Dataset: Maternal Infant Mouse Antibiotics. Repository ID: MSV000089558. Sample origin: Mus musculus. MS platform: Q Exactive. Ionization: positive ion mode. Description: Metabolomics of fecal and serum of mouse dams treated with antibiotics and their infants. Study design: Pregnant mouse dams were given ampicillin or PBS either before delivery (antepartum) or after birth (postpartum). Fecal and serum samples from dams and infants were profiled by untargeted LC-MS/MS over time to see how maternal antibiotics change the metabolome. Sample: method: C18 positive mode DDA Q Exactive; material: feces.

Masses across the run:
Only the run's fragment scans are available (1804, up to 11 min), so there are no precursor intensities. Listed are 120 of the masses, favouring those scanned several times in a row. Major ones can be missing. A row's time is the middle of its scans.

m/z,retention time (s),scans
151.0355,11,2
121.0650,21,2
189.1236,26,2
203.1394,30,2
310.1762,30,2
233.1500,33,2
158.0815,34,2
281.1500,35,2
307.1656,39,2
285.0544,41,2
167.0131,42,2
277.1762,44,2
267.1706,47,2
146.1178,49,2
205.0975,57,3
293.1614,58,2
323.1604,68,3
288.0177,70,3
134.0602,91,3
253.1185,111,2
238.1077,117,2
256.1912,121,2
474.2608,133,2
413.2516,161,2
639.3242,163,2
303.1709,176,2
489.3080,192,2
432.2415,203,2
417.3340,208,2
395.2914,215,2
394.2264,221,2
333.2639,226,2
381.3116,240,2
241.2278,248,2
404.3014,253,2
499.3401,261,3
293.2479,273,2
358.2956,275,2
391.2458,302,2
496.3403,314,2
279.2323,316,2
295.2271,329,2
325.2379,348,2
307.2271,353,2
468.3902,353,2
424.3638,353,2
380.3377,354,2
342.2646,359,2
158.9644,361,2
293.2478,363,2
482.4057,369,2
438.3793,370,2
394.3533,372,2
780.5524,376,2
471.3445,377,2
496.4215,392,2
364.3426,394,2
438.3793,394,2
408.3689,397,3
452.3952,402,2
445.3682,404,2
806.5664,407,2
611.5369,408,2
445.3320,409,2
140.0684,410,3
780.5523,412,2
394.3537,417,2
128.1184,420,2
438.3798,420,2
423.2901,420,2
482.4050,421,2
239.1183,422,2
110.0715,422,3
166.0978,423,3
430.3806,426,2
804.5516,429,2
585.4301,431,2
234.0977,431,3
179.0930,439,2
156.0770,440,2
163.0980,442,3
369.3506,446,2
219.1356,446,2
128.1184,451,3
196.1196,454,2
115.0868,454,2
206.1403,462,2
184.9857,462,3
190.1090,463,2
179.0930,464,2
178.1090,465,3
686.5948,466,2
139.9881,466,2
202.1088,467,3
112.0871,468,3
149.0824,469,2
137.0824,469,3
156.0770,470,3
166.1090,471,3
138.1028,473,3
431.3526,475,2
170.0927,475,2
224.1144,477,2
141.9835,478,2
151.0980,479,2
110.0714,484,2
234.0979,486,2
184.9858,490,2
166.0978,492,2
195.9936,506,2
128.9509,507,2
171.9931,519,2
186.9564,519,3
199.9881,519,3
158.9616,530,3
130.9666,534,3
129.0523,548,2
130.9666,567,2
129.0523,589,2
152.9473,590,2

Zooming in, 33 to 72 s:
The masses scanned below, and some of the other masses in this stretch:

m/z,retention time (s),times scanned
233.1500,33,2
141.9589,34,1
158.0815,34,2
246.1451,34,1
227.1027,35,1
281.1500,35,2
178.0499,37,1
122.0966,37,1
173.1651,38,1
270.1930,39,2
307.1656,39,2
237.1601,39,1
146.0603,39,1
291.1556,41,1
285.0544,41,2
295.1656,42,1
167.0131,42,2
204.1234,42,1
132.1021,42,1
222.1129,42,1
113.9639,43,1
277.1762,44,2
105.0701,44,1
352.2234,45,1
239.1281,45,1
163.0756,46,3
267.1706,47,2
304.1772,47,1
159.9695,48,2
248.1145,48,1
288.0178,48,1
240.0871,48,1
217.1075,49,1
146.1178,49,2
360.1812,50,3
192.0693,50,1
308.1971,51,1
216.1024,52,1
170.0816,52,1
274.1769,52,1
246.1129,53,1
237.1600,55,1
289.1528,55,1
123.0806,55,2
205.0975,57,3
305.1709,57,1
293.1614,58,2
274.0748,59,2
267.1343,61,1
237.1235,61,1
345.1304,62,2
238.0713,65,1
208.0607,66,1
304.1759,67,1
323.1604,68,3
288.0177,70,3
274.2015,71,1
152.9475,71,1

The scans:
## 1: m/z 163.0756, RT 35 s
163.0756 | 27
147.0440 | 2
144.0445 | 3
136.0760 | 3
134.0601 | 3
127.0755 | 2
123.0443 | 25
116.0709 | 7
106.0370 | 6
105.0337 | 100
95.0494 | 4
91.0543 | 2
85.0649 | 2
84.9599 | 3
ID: Ion C10H11O2+, likely [M+H]+ of C10H10O2; structure open.
Assigned peaks: 95.0494 C6H7O+ (C4H4O lost) | 105.0337 C7H5O+ (C3H6O lost) | 123.0443 C7H7O2+ (C3H4 lost) | 163.0756 C10H11O2+ (precursor)
Ranked candidates: CC(C)C(=O)c1ccc(O)c(O)c1 as [M+H-H2O]+: 0.16 | Allyl benzoate, C=CCOC(=O)c1ccccc1 as [M+H]+: 0.16 | Benzoylacetone, CC(=O)CC(=O)c1ccccc1 as [M+H]+: 0.05 | something else: 0.63

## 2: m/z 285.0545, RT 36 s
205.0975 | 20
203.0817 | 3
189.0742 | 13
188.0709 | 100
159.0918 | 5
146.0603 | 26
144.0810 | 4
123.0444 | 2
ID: [M+H]+ of C11H12N2O5S, probably 3-(1H-indol-3-yl)-2-(sulfoamino)propanoic acid, O=C(O)C(Cc1c[nH]c2ccccc12)NS(=O)(=O)O.
Assigned peaks: 146.0603 C9H8NO+ | 159.0918 C10H11N2+ tryptophan immonium | 188.0709 C11H10NO2+ (*C(Cc1c[nH]c2ccccc12)C(=O)O) | 205.0975 C11H13N2O2+ (*NC(Cc1c[nH]c2ccccc12)C(=O)O)
Ranked candidates for C11H12N2O5S [M+H]+: 3-(1H-indol-3-yl)-2-(sulfoamino)propanoic acid, O=C(O)C(Cc1c[nH]c2ccccc12)NS(=O)(=O)O: 0.71 | something else: 0.29

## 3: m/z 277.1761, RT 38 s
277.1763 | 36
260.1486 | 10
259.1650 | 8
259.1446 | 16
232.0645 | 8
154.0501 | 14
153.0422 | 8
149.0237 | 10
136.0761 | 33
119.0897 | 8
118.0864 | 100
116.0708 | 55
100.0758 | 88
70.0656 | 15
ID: Ion C12H25N2O5+, likely [M+H]+ of C12H24N2O5; structure open. Likely class: Carboxylic acids and derivatives.
Assigned peaks: 70.0656 C4H8N+ | 100.0758 C5H10NO+ | 116.0708 C5H10NO2+ | 118.0864 C5H12NO2+ | 136.0761 C8H10NO+ | 149.0237 C8H5O3+ | 259.1650 C12H23N2O4+ (H2O lost) | 277.1763 C12H25N2O5+ (precursor)

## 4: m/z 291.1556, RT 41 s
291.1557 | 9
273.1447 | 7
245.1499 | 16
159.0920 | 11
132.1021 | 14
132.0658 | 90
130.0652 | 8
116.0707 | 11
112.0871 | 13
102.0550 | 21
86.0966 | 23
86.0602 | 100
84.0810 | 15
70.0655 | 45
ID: Ion C12H23N2O6+, likely [M+H]+ of C12H22N2O6; structure open. Likely class: Carboxylic acids and derivatives.
Assigned peaks: 70.0655 C4H8N+ | 84.0810 C5H10N+ | 86.0602 C4H8NO+ | 86.0966 C5H12N+ | 102.0550 C4H8NO2+ | 116.0707 C5H10NO2+ | 130.0652 C9H8N+ | 132.0658 C5H10NO3+ | 132.1021 C6H14NO2+ | 159.0920 C10H11N2+ | 245.1499 C11H21N2O4+ (CH2O2 lost) | 273.1447 C12H21N2O5+ (H2O lost) | 291.1557 C12H23N2O6+ (precursor)
Ranked candidates for C12H22N2O6 [M+H]+: CCC(C)C(NC(=O)CNC(C(=O)O)C(C)O)C(=O)O (in silico): 0.07 | CC(C)CC(NC(=O)CNC(C(=O)O)C(C)O)C(=O)O (in silico): 0.06 | something else: 0.87

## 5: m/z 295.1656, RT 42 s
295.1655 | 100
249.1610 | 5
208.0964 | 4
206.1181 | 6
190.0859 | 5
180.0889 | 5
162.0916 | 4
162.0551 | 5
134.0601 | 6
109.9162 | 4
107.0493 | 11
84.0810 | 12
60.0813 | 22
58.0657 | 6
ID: Ion C15H23N2O4+, likely [M]+ of C15H23N2O4; structure open. Likely class: Carboxylic acids and derivatives.
Assigned peaks: 58.0657 C3H8N+ | 60.0813 C3H10N+ | 84.0810 C5H10N+ | 107.0493 C7H7O+ | 134.0601 C8H8NO+ | 162.0551 C9H8NO2+ | 162.0916 C10H12NO+ | 180.0889 C9H12N2O2+• | 190.0859 C11H12NO2+ | 206.1181 C12H16NO2+ (C3H7NO2 lost) | 208.0964 C11H14NO3+ (C4H9NO lost) | 249.1610 C14H21N2O2+ (CH2O2 lost) | 295.1655 C15H23N2O4+ (precursor)
Ranked candidates for C15H23N2O4 [M]+: CC(C(=O)NC(Cc1ccc(O)cc1)C(=O)O)[N+](C)(C)C (in silico): 0.22 | something else: 0.78

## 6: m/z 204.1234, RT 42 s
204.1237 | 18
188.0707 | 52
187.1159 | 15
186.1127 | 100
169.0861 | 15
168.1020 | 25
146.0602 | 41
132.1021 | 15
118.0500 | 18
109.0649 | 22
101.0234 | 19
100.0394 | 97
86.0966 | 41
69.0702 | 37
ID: The ion is C9H18NO4+.
Assigned peaks: 69.0702 C5H9+ | 86.0966 C5H12N+ | 100.0394 C4H6NO2+ | 101.0234 C4H5O3+ | 109.0649 C7H9O+ | 118.0500 C4H8NO3+ (C5H10O lost) | 132.1021 C6H14NO2+ (C3H4O2 lost) | 168.1020 C9H14NO2+ (2 H2O lost) | 169.0861 C9H13O3+ (H2O + NH3 lost) | 186.1127 C9H16NO3+ (H2O lost) | 204.1237 C9H18NO4+ (precursor)

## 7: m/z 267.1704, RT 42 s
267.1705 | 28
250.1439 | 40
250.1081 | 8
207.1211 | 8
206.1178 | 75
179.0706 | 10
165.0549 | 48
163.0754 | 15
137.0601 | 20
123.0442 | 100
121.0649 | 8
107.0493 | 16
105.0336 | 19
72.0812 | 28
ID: The ion is C14H23N2O3+.
Assigned peaks: 72.0812 C4H10N+ | 105.0336 C7H5O+ | 107.0493 C7H7O+ | 121.0649 C8H9O+ | 123.0442 C7H7O2+ | 137.0601 C8H9O2+ | 163.0754 C10H11O2+ | 165.0549 C9H9O3+ | 179.0706 C10H11O3+ (C4H12N2 lost) | 206.1178 C12H16NO2+ (C2H7NO lost) | 250.1439 C14H20NO3+ (NH3 lost) | 267.1705 C14H23N2O3+ (precursor)

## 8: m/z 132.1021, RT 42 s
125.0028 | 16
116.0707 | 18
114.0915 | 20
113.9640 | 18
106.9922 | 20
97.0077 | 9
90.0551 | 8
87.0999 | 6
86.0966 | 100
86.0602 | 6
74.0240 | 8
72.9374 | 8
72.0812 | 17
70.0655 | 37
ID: The ion is C6H14NO2+. Possibly formed in the source.
Assigned peaks: 70.0655 C4H8N+ (C2H6O2 lost) | 72.0812 C4H10N+ (C2H4O2 lost) | 74.0240 C2H4NO2+ (C4H10 lost) | 86.0602 C4H8NO+ (C2H6O lost) | 86.0966 C5H12N+ (CH2O2 lost) | 90.0551 C3H8NO2+ (C3H6 lost) | 114.0915 C6H12NO+ (H2O lost) | 116.0707 C5H10NO2+ (CH4 lost)

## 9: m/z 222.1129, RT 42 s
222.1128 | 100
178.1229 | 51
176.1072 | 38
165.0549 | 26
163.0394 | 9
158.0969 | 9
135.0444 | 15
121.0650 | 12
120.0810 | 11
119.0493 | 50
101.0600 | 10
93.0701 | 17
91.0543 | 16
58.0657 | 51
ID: The ion is C12H16NO3+.
Assigned peaks: 58.0657 C3H8N+ | 91.0543 C7H7+ | 93.0701 C7H9+ | 101.0600 C5H9O2+ | 119.0493 C8H7O+ | 120.0810 C8H10N+ | 121.0650 C8H9O+ | 135.0444 C8H7O2+ (C4H9NO lost) | 158.0969 C11H12N+ (CH2O2 + H2O lost) | 163.0394 C9H7O3+ (C3H9N lost) | 165.0549 C9H9O3+ (C3H7N lost) | 176.1072 C11H14NO+ (CH2O2 lost) | 178.1229 C11H16NO+ (CO2 lost) | 222.1128 C12H16NO3+ (precursor)

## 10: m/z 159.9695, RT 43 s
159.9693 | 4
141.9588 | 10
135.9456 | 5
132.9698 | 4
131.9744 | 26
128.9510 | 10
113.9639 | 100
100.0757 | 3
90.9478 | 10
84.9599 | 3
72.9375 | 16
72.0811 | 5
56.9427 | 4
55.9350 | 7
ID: Reads as inorganic or metal-containing ion.

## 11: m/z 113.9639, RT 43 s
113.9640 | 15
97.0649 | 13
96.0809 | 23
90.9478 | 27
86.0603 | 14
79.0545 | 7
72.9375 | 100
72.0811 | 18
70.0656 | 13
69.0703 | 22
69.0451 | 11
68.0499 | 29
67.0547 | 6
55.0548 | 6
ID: Probably not a sample metabolite as such: iron adduct ion, FeC2H4NO+.

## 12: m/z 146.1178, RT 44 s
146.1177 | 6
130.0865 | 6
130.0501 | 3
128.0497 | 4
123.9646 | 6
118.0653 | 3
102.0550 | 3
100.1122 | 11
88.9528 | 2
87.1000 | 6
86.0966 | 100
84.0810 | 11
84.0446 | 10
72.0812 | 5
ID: The ion is C7H16NO2+. Likely class: Carboxylic acids and derivatives.
Assigned peaks: 72.0812 C4H10N+ (C3H6O2 lost) | 84.0446 C4H6NO+ | 84.0810 C5H10N+ (C2H6O2 lost) | 86.0966 C5H12N+ (C2H4O2 lost) | 100.1122 C6H14N+ (CH2O2 lost) | 130.0865 C6H12NO2+ (CH4 lost) | 146.1177 C7H16NO2+ (precursor)

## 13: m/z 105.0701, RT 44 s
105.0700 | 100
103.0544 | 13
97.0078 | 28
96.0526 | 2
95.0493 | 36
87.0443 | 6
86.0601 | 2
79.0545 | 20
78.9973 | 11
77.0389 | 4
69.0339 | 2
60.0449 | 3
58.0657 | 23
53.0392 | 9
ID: Best ion formula, uncertain: C8H9+.

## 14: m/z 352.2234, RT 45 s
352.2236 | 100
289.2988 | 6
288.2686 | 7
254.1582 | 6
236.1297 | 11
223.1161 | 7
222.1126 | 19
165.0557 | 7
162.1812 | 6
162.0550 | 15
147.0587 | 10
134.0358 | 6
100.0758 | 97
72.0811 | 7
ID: Ion C18H30N3O4+, likely [M+H]+ of C18H29N3O4; structure open. Likely class: Phenols.
Assigned peaks: 72.0811 C4H10N+ | 100.0758 C5H10NO+ | 134.0358 C6H4N3O+ | 162.0550 C9H8NO2+ | 165.0557 C9H9O3+ | 222.1126 C12H16NO3+ | 352.2236 C18H30N3O4+ (precursor)
Ranked candidates for C18H29N3O4 [M+H]+: CC(=O)NCCCNCCCCNC(=O)CCc1ccc(O)c(O)c1 (in silico): 0.19 | something else: 0.81

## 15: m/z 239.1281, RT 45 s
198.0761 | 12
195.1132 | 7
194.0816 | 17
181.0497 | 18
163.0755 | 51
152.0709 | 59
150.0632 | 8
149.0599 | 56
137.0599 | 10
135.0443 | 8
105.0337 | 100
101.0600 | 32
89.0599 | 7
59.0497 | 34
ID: Best ion formula, uncertain: C13H19O4+.
Assigned peaks: 59.0497 C3H7O+ | 89.0599 C4H9O2+ | 101.0600 C5H9O2+ | 105.0337 C7H5O+ | 135.0443 C8H7O2+ | 137.0599 C8H9O2+ | 149.0599 C9H9O2+ (C4H10O2 lost) | 163.0755 C10H11O2+ (C3H8O2 lost) | 181.0497 C9H9O4+ (C4H10 lost)

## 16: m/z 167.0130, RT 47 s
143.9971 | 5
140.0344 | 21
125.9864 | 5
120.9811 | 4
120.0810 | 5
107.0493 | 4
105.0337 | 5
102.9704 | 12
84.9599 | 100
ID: Probably not a sample metabolite as such: calcium adduct ion, CaC5H7N2O2+.

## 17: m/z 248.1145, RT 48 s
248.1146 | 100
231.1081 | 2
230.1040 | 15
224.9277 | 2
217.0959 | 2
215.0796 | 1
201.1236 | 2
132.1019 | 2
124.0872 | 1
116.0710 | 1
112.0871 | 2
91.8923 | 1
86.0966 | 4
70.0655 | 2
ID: Tentative formulas, best first: C11H14N5O2+ 0.89. Top candidate: [M+H]+ of C11H13N5O2. Assuming C11H14N5O2+: assigned product ions: 230.1040 C11H12N5O+, 124.0872 C6H10N3+, 116.0710 C5H10NO2+, 112.0871 C5H10N3+, 70.0655 C4H8N+. Neutral losses: H2O to 230.1040.

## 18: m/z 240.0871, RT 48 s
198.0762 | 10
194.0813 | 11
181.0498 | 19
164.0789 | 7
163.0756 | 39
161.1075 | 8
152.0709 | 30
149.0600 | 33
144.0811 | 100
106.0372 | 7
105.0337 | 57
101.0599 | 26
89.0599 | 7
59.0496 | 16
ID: [M+H]+ of C11H13NO5; probably CC(=O)NC(Cc1ccc(O)c(O)c1)C(=O)O or a near isomer. Likely class: Carboxylic acids and derivatives.
Assigned peaks: 59.0496 C3H7O+ | 89.0599 C4H9O2+ | 101.0599 C5H9O2+ | 105.0337 C7H5O+ | 144.0811 C10H10N+ (CH4O5 lost) | 149.0600 C9H9O2+ (C2H5NO3 lost) | 152.0709 C8H10NO2+ (C3H4O3 lost) | 163.0756 C10H11O2+ (CH3NO3 lost) | 181.0498 C9H9O4+ (C2H5NO lost) | 194.0813 C10H12NO3+ (CH2O2 lost) | 198.0762 C9H12NO4+ (C2H2O lost)
Ranked candidates for C11H13NO5 [M+H]+: CC(=O)NC(Cc1ccc(O)c(O)c1)C(=O)O: 0.45 | something else: 0.55

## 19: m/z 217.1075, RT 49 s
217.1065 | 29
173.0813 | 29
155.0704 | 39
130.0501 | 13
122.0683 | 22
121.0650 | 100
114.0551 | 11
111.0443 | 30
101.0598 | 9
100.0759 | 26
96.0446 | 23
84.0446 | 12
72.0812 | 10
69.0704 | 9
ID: Ion C10H17O5+, likely [M+H]+ of C10H16O5; structure open. This scan alone may not settle the call.
Assigned peaks: 69.0704 C5H9+ | 101.0598 C5H9O2+ | 111.0443 C6H7O2+ | 121.0650 C8H9O+ | 155.0704 C8H11O3+ (C2H6O2 lost) | 173.0813 C8H13O4+ (C2H4O lost) | 217.1065 C10H17O5+ (precursor)

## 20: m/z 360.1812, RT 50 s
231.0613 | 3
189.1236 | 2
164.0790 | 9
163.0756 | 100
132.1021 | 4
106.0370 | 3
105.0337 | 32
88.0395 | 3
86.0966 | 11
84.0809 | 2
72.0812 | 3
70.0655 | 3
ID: Tentatively Di(propylene glycol) dibenzoate, CC(COCC(C)OC(=O)c1ccccc1)OC(=O)c1ccccc1 (C20H22O5, [M+NH4]+).
Assigned peaks: 105.0337 C7H5O+ | 163.0756 C10H11O2+
Ranked candidates for C20H22O5 [M+NH4]+: Di(propylene glycol) dibenzoate, CC(COCC(C)OC(=O)c1ccccc1)OC(=O)c1ccccc1: 0.61 | 2-(2-benzoyloxypropoxy)propyl benzoate, CC(COC(=O)c1ccccc1)OCC(C)OC(=O)c1ccccc1: 0.14 | 2-(1-benzoyloxypropan-2-yloxy)propyl benzoate, CC(COC(=O)c1ccccc1)OC(C)COC(=O)c1ccccc1: 0.06 | 3-(3-benzoyloxypropoxy)propyl benzoate, O=C(OCCCOCCCOC(=O)c1ccccc1)c1ccccc1: 0.04 | something else: 0.15

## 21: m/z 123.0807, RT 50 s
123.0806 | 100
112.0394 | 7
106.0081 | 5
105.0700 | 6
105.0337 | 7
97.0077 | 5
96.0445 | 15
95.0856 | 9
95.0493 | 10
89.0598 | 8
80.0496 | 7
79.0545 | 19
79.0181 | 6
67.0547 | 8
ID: Ion C8H11O+, likely [M+H]+ of C8H10O; structure open.

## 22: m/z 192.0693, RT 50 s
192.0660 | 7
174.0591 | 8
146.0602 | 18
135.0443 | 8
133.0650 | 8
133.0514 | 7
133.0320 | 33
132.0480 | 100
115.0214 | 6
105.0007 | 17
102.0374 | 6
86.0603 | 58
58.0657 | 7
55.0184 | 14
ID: [M+H]+ of C7H13NO3S, probably 3-(2-acetamidoethylsulfanyl)propanoic acid, CC(=O)NCCSCCC(=O)O. Likely class: Carboxylic acids and derivatives.
Assigned peaks: 55.0184 C3H3O+ | 58.0657 C3H8N+ | 86.0603 C4H8NO+ (*CCNC(C)=O) | 102.0374 C4H8NS+ (C3H6O3 lost) | 105.0007 C3H5O2S+ (C4H9NO lost) | 115.0214 C5H7OS+ (C2H7NO2 lost) | 132.0480 C5H10NOS+ (*CSCCNC(C)=O) | 133.0320 C5H9O2S+ (*CCSCCC(=O)O) | 174.0591 C7H12NO2S+ (H2O lost)
Ranked candidates for C7H13NO3S [M+H]+: 3-(2-acetamidoethylsulfanyl)propanoic acid, CC(=O)NCCSCCC(=O)O: 0.72 | something else: 0.28

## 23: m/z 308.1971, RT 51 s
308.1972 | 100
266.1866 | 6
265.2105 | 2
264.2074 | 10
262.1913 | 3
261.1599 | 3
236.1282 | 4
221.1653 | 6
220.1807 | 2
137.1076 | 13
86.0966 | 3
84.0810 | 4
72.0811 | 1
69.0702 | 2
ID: Ion C16H26N3O3+, likely [M+H]+ of C16H25N3O3; structure open.
Assigned peaks: 69.0702 C5H9+ | 72.0811 C4H10N+ | 84.0810 C5H10N+ | 86.0966 C5H12N+ | 137.1076 C8H13N2+ | 220.1807 C13H22N3+ (C3H4O3 lost) | 221.1653 C13H21N2O+ (C3H5NO2 lost) | 236.1282 C13H18NO3+ (C3H8N2 lost) | 261.1599 C15H21N2O2+ (CH5NO lost) | 262.1913 C15H24N3O+ (CH2O2 lost) | 264.2074 C15H26N3O+ (CO2 lost) | 266.1866 C14H24N3O2+ (C2H2O lost) | 308.1972 C16H26N3O3+ (precursor)
Ranked candidates for C16H25N3O3 [M+H]+: CC(=O)NC(CCCCNCCCc1cccnc1)C(=O)O (in silico): 0.15 | CC(=O)NC(CCCCN=c1cc(C)n(C)c(C)c1)C(=O)O (in silico): 0.03 | something else: 0.82

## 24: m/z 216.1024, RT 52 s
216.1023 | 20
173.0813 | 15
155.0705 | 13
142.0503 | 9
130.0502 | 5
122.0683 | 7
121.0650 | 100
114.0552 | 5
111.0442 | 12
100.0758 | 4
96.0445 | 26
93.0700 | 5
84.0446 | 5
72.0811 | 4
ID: Best ion formula, uncertain: C13H14NO2+.
Assigned peaks: 84.0446 C4H6NO+ | 93.0700 C7H9+ | 96.0445 C5H6NO+ | 100.0758 C5H10NO+ | 111.0442 C6H7O2+ | 114.0552 C5H8NO2+ | 121.0650 C8H9O+ (C5H5NO lost) | 216.1023 C13H14NO2+ (precursor)

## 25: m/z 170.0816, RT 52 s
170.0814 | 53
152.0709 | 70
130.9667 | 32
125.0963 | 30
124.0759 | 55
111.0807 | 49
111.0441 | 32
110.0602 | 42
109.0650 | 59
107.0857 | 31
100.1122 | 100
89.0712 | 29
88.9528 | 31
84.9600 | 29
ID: Best ion formula, uncertain: C8H12NO3+.
Assigned peaks: 109.0650 C7H9O+ (CH3NO2 lost) | 110.0602 C6H8NO+ (C2H4O2 lost) | 111.0441 C6H7O2+ (C2H5NO lost) | 111.0807 C7H11O+ (CHNO2 lost) | 124.0759 C7H10NO+ (CH2O2 lost) | 152.0709 C8H10NO2+ (H2O lost) | 170.0814 C8H12NO3+ (precursor)

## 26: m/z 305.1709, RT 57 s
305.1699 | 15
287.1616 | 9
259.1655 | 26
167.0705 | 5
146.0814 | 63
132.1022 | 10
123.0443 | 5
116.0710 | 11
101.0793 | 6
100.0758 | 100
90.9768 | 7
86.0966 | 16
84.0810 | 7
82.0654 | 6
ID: Ion C13H25N2O6+, likely [M+H]+ of C13H24N2O6; structure open. Likely class: Carboxylic acids and derivatives.
Assigned peaks: 82.0654 C5H8N+ | 84.0810 C5H10N+ | 86.0966 C5H12N+ | 100.0758 C5H10NO+ | 116.0710 C5H10NO2+ | 123.0443 C7H7O2+ | 132.1022 C6H14NO2+ | 146.0814 C6H12NO3+ | 167.0705 C9H11O3+ | 259.1655 C12H23N2O4+ (CH2O2 lost) | 287.1616 C13H23N2O5+ (H2O lost) | 305.1699 C13H25N2O6+ (precursor)
Ranked candidates for C13H24N2O6 [M+H]+: CCC(C)C(NC(=O)C(NC(C)C(=O)O)C(C)O)C(=O)O (in silico): 0.05 | CCC(C)C(NC(=O)C(C)NC(C(=O)O)C(C)O)C(=O)O (in silico): 0.05 | something else: 0.90

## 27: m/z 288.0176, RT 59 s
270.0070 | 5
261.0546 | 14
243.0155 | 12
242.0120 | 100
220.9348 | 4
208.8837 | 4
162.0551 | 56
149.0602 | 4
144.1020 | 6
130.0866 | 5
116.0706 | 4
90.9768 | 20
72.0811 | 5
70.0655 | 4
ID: Ion C10H10NO7S+, likely [M+H]+ of C10H9NO7S; structure open.
Assigned peaks: 149.0602 C9H9O2+ | 162.0551 C9H8NO2+ | 242.0120 C9H8NO5S+ (CH2O2 lost) | 270.0070 C10H8NO6S+ (H2O lost)
Ranked candidates for C10H9NO7S [M+H]+: O=C(O)CC1C(=O)Nc2ccc(OS(=O)(=O)O)cc21 (in silico): 0.11 | something else: 0.89

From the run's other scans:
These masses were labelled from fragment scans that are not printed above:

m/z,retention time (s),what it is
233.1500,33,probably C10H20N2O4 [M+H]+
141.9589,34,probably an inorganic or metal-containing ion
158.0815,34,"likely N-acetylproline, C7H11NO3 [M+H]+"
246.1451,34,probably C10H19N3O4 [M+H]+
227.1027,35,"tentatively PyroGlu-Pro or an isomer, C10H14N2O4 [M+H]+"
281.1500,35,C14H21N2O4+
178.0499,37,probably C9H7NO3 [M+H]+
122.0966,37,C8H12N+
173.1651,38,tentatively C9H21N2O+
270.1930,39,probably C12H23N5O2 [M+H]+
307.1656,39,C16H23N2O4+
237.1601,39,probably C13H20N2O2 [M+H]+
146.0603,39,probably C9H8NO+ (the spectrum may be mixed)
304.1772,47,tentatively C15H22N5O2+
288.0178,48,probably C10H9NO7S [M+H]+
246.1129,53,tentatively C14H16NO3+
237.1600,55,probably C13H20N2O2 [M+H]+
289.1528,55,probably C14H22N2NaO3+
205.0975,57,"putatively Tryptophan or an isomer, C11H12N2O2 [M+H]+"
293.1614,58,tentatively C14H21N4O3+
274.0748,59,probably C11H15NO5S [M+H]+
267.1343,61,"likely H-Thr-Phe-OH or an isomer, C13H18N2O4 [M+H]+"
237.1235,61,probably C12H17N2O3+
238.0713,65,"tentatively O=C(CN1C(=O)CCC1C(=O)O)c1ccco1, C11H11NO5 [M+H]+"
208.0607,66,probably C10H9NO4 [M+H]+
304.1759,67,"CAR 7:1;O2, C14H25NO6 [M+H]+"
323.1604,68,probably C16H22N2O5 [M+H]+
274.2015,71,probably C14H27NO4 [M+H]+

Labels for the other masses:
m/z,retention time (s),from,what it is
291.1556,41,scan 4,probably C12H22N2O6 [M+H]+
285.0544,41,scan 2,"likely 3-(1H-indol-3-yl)-2-(sulfoamino)propanoic acid, C11H12N2O5S [M+H]+"
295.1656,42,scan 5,probably C15H23N2O4 [M]+
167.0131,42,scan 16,probably a calcium adduct ion
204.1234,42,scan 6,C9H18NO4+
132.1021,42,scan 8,C6H14NO2+
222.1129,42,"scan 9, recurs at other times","C12H16NO3+ (perhaps background, or a peak's tail)"
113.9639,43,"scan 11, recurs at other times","probably an iron adduct ion (perhaps background, or a peak's tail)"
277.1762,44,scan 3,probably C12H24N2O5 [M+H]+
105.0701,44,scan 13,tentatively C8H9+
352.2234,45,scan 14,probably C18H29N3O4 [M+H]+
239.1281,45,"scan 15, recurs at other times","tentatively C13H19O4+ (perhaps background, or a peak's tail)"
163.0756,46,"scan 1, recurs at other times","probably C10H10O2 [M+H]+ (perhaps background, or a peak's tail)"
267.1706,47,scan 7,C14H23N2O3+
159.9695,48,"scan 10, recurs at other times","probably an inorganic or metal-containing ion (perhaps background, or a peak's tail)"
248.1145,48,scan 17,unknown
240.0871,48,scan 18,"likely CC(=O)NC(Cc1ccc(O)c(O)c1)C(=O)O or an isomer, C11H13NO5 [M+H]+"
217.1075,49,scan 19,probably C10H16O5 [M+H]+
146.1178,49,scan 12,C7H16NO2+
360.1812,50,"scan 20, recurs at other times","tentatively Di(propylene glycol) dibenzoate, C20H22O5 [M+NH4]+, usually a lab contaminant (perhaps background, or a peak's tail)"
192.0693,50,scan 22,"likely 3-(2-acetamidoethylsulfanyl)propanoic acid, C7H13NO3S [M+H]+"
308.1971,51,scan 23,probably C16H25N3O3 [M+H]+
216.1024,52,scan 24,tentatively C13H14NO2+
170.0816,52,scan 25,tentatively C8H12NO3+
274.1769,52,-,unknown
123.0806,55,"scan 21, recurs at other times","probably C8H10O [M+H]+ (perhaps background, or a peak's tail)"
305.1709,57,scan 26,probably C13H24N2O6 [M+H]+
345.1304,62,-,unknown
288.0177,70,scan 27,probably C10H9NO7S [M+H]+
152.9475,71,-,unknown